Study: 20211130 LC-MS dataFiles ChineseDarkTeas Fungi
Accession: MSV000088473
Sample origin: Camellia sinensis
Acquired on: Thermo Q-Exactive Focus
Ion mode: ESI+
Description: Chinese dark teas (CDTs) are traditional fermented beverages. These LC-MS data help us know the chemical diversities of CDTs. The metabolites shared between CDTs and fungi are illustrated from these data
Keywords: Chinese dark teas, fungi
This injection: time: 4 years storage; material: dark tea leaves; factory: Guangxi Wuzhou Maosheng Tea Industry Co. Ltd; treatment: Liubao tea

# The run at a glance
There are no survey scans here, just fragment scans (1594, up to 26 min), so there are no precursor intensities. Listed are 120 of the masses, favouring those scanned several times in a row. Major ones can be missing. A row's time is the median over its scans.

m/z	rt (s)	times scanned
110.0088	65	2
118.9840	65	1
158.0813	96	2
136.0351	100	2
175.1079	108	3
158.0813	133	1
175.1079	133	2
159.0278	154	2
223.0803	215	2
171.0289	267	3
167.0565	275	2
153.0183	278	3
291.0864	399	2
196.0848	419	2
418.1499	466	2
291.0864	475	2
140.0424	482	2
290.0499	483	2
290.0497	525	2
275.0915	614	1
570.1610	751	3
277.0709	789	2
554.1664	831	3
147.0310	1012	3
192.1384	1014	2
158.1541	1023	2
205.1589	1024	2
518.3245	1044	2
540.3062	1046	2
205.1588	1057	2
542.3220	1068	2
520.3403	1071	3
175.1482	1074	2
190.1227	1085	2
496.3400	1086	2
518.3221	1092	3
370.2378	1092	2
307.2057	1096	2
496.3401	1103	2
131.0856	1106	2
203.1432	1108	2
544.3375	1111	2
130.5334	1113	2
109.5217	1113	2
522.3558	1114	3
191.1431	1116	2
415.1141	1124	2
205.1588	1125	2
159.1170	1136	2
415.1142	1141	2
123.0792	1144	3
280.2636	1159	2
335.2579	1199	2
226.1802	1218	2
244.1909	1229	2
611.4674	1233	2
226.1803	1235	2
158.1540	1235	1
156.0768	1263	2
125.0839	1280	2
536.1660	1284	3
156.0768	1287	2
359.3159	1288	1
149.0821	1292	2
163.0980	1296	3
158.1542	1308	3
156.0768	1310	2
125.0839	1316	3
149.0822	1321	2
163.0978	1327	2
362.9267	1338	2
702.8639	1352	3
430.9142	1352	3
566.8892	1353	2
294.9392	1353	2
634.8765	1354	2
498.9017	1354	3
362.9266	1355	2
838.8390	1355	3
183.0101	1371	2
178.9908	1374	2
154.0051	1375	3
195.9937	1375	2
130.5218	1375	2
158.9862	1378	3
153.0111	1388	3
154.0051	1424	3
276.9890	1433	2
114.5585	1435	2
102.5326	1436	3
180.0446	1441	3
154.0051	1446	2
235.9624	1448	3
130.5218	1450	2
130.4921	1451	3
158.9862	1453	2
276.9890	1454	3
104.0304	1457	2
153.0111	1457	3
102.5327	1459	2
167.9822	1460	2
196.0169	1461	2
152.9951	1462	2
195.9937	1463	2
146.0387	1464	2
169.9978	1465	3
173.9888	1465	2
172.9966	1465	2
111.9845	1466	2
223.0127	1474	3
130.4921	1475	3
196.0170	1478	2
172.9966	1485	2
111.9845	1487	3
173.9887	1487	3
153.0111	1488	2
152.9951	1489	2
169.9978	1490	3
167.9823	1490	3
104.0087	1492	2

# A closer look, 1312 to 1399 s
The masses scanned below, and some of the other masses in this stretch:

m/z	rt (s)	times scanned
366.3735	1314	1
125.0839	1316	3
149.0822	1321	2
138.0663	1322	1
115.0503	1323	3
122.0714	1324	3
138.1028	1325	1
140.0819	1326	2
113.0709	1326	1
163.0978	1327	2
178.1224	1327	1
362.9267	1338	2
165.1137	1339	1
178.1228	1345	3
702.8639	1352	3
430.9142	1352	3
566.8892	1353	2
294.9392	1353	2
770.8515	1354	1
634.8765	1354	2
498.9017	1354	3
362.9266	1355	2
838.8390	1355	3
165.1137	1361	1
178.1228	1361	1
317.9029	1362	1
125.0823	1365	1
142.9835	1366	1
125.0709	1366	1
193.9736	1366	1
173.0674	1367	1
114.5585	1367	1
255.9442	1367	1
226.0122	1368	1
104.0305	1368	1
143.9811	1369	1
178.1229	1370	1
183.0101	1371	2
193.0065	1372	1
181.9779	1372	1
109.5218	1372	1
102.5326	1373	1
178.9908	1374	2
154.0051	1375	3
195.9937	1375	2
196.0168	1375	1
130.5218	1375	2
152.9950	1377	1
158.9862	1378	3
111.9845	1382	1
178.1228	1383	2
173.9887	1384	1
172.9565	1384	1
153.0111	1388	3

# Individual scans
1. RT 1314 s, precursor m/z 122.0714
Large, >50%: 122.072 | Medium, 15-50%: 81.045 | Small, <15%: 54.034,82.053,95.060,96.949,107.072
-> Composition C6H8N3+; not identified further. (p = 1.00)

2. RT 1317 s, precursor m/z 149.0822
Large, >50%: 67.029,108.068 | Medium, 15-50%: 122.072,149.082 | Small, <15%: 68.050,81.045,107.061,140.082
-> Composition C7H9N4+; not identified further. (p = 1.00)

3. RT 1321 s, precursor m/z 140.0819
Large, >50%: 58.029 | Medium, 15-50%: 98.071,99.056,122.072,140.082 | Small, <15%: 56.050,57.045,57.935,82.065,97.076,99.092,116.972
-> Composition C6H10N3O+; not identified further. (p = 1.00)

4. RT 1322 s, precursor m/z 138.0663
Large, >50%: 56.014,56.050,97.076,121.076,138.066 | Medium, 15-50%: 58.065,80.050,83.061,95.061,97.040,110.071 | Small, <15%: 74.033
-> Precursor loses CO to 110.071, HNCO to 95.061. Best ion formula, uncertain: C6H8N3O+. (p = 0.81)

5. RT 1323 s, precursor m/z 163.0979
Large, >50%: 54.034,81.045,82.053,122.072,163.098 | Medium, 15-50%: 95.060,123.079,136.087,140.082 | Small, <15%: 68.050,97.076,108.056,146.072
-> Composition C8H11N4+; not identified further. (p = 1.00)

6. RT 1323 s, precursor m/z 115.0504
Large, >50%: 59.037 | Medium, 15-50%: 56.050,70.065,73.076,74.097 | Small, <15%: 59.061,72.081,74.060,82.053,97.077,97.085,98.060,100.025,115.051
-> Best ion formula, uncertain: C4H7N2O2+. (p = 0.62)

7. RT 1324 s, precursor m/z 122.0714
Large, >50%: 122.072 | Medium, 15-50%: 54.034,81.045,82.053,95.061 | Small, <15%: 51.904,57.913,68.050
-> Composition C6H8N3+; not identified further. (p = 1.00)

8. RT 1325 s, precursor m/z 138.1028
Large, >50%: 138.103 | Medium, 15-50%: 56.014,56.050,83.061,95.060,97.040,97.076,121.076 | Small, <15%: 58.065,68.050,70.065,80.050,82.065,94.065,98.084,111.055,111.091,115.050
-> Composition C7H12N3+; not identified further. (p = 1.00)

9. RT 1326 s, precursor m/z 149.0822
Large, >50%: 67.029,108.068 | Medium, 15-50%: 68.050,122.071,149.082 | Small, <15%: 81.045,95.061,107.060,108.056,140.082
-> Composition C7H9N4+; not identified further. (p = 1.00)

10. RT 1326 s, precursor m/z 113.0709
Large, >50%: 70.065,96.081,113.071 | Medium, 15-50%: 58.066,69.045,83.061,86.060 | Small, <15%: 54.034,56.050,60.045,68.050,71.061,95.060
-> Precursor loses H2O to 95.060, HCN to 86.060, CH2O to 83.061, HNCO to 70.065. C5H9N2O+; most likely C5H8N2O as [M+H]+. No structure assigned. (p = 0.83)

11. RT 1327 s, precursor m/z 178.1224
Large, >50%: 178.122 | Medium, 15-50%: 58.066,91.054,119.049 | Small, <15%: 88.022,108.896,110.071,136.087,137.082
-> Composition C11H16NO+; not identified further. (p = 1.00).
Ranked candidates for C11H16NO [M]+: 0.45 trimethyl(phenacyl)azanium, C[N+](C)(C)CC(=O)c1ccccc1 | 0.07 (4-formylphenyl)methyl-trimethylazanium, C[N+](C)(C)Cc1ccc(C=O)cc1 | 0.04 trimethyl-(2-oxo-1-phenylethyl)azanium, C[N+](C)(C)C(C=O)c1ccccc1 | 0.44 not listed

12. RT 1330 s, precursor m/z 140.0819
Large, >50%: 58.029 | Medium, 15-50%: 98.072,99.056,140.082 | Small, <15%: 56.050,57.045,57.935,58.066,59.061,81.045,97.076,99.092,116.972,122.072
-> Composition C6H10N3O+; not identified further. (p = 1.00)

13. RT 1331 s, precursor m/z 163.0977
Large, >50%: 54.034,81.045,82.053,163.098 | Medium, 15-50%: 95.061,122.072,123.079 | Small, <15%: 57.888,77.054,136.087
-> Composition C8H11N4+; not identified further. (p = 1.00)

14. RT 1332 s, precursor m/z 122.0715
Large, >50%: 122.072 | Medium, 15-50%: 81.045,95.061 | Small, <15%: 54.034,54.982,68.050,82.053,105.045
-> Composition C6H8N3+; not identified further. (p = 1.00)

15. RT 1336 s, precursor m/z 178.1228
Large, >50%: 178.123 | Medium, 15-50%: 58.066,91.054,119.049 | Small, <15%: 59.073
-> Composition C11H16NO+; not identified further. (p = 1.00). Class: Benzene and substituted derivatives.
Ranked candidates for C11H16NO [M]+: 0.34 (3-formylphenyl)methyl-trimethylazanium, C[N+](C)(C)Cc1cccc(C=O)c1 | 0.27 (2-formylphenyl)methyl-trimethylazanium, C[N+](C)(C)Cc1ccccc1C=O | 0.16 trimethyl(phenacyl)azanium, C[N+](C)(C)CC(=O)c1ccccc1 | 0.04 (4-formylphenyl)methyl-trimethylazanium, C[N+](C)(C)Cc1ccc(C=O)cc1 | 0.19 not listed

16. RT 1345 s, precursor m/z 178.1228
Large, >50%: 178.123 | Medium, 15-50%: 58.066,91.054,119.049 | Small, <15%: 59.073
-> Composition C11H16NO+; not identified further. (p = 1.00).
Ranked candidates for C11H16NO [M]+: 0.34 (3-formylphenyl)methyl-trimethylazanium, C[N+](C)(C)Cc1cccc(C=O)c1 | 0.27 (2-formylphenyl)methyl-trimethylazanium, C[N+](C)(C)Cc1ccccc1C=O | 0.16 trimethyl(phenacyl)azanium, C[N+](C)(C)CC(=O)c1ccccc1 | 0.04 (4-formylphenyl)methyl-trimethylazanium, C[N+](C)(C)Cc1ccc(C=O)cc1 | 0.19 not listed

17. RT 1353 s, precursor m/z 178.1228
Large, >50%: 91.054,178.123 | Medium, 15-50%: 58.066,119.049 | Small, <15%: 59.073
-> Composition C11H16NO+; not identified further. (p = 1.00).
Ranked candidates for C11H16NO [M]+: 0.34 (3-formylphenyl)methyl-trimethylazanium, C[N+](C)(C)Cc1cccc(C=O)c1 | 0.27 (2-formylphenyl)methyl-trimethylazanium, C[N+](C)(C)Cc1ccccc1C=O | 0.16 trimethyl(phenacyl)azanium, C[N+](C)(C)CC(=O)c1ccccc1 | 0.04 (4-formylphenyl)methyl-trimethylazanium, C[N+](C)(C)Cc1ccc(C=O)cc1 | 0.19 not listed

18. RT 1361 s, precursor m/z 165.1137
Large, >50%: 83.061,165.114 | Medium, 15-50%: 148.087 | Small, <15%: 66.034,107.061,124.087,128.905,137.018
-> Composition C8H13N4+; not identified further. (p = 1.00)

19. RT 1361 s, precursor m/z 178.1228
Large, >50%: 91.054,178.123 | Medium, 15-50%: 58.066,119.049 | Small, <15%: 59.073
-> Composition C11H16NO+; not identified further. (p = 1.00).
Ranked candidates for C11H16NO [M]+: 0.34 (3-formylphenyl)methyl-trimethylazanium, C[N+](C)(C)Cc1cccc(C=O)c1 | 0.27 (2-formylphenyl)methyl-trimethylazanium, C[N+](C)(C)Cc1ccccc1C=O | 0.16 trimethyl(phenacyl)azanium, C[N+](C)(C)CC(=O)c1ccccc1 | 0.04 (4-formylphenyl)methyl-trimethylazanium, C[N+](C)(C)Cc1ccc(C=O)cc1 | 0.19 not listed

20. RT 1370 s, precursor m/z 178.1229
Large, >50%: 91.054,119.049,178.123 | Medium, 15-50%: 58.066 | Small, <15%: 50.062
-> Composition C11H16NO+; not identified further. (p = 1.00).
Ranked candidates for C11H16NO [M]+: 0.34 (3-formylphenyl)methyl-trimethylazanium, C[N+](C)(C)Cc1cccc(C=O)c1 | 0.27 (2-formylphenyl)methyl-trimethylazanium, C[N+](C)(C)Cc1ccccc1C=O | 0.16 trimethyl(phenacyl)azanium, C[N+](C)(C)CC(=O)c1ccccc1 | 0.04 (4-formylphenyl)methyl-trimethylazanium, C[N+](C)(C)Cc1ccc(C=O)cc1 | 0.19 not listed

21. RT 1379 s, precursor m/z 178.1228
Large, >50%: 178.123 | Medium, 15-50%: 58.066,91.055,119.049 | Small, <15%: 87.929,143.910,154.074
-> Composition C11H16NO+; not identified further. (p = 1.00).
Ranked candidates for C11H16NO [M]+: 0.34 (3-formylphenyl)methyl-trimethylazanium, C[N+](C)(C)Cc1cccc(C=O)c1 | 0.27 (2-formylphenyl)methyl-trimethylazanium, C[N+](C)(C)Cc1ccccc1C=O | 0.16 trimethyl(phenacyl)azanium, C[N+](C)(C)CC(=O)c1ccccc1 | 0.04 (4-formylphenyl)methyl-trimethylazanium, C[N+](C)(C)Cc1ccc(C=O)cc1 | 0.19 not listed

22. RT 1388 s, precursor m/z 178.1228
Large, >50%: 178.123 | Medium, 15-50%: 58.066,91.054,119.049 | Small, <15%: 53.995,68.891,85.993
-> Composition C11H16NO+; not identified further. (p = 1.00).
Ranked candidates for C11H16NO [M]+: 0.34 (3-formylphenyl)methyl-trimethylazanium, C[N+](C)(C)Cc1cccc(C=O)c1 | 0.27 (2-formylphenyl)methyl-trimethylazanium, C[N+](C)(C)Cc1ccccc1C=O | 0.16 trimethyl(phenacyl)azanium, C[N+](C)(C)CC(=O)c1ccccc1 | 0.04 (4-formylphenyl)methyl-trimethylazanium, C[N+](C)(C)Cc1ccc(C=O)cc1 | 0.19 not listed

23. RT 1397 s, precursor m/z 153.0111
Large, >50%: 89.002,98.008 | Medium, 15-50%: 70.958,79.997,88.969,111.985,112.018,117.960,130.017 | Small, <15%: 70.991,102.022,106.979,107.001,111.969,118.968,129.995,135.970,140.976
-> Likely inorganic or metal-containing ion. A better scan would help confirm this. (p = 0.78)

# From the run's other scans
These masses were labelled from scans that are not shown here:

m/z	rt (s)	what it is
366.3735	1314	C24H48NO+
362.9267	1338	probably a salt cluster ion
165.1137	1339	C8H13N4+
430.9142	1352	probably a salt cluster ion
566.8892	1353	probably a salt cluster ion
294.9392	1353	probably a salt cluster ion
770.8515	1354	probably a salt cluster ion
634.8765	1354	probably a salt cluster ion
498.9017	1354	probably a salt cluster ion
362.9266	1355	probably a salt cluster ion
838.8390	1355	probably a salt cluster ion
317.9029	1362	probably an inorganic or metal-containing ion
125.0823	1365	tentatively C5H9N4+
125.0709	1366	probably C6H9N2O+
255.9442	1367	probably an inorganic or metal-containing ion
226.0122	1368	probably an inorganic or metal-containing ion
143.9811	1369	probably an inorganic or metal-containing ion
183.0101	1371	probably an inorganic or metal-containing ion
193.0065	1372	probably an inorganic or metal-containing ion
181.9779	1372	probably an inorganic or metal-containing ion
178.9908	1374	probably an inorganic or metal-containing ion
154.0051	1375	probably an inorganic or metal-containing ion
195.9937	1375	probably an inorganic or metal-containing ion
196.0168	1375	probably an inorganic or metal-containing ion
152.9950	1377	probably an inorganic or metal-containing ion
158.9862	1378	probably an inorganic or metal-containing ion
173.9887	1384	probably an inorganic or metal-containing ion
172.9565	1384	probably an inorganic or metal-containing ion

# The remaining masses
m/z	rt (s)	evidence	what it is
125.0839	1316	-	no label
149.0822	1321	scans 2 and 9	C7H9N4+
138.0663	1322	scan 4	tentatively C6H8N3O+
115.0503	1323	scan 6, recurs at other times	tentatively C4H7N2O2+ (perhaps background, or a peak's tail)
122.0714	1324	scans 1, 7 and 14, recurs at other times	C6H8N3+ (perhaps background, or a peak's tail)
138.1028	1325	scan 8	C7H12N3+
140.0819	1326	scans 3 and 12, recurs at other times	C6H10N3O+ (perhaps background, or a peak's tail)
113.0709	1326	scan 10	probably C5H8N2O [M+H]+
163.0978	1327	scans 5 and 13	C8H11N4+
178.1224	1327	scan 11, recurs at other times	C11H16NO+ (perhaps background, or a peak's tail)
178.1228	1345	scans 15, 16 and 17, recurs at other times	C11H16NO+ (perhaps background, or a peak's tail)
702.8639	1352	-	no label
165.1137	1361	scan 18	C8H13N4+
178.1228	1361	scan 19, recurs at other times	C11H16NO+ (perhaps background, or a peak's tail)
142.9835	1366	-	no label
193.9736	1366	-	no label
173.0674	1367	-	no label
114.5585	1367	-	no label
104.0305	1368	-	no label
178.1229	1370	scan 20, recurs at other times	C11H16NO+ (perhaps background, or a peak's tail)
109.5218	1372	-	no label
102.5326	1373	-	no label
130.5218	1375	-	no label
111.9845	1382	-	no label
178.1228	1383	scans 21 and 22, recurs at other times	C11H16NO+ (perhaps background, or a peak's tail)
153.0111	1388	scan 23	probably an inorganic or metal-containing ion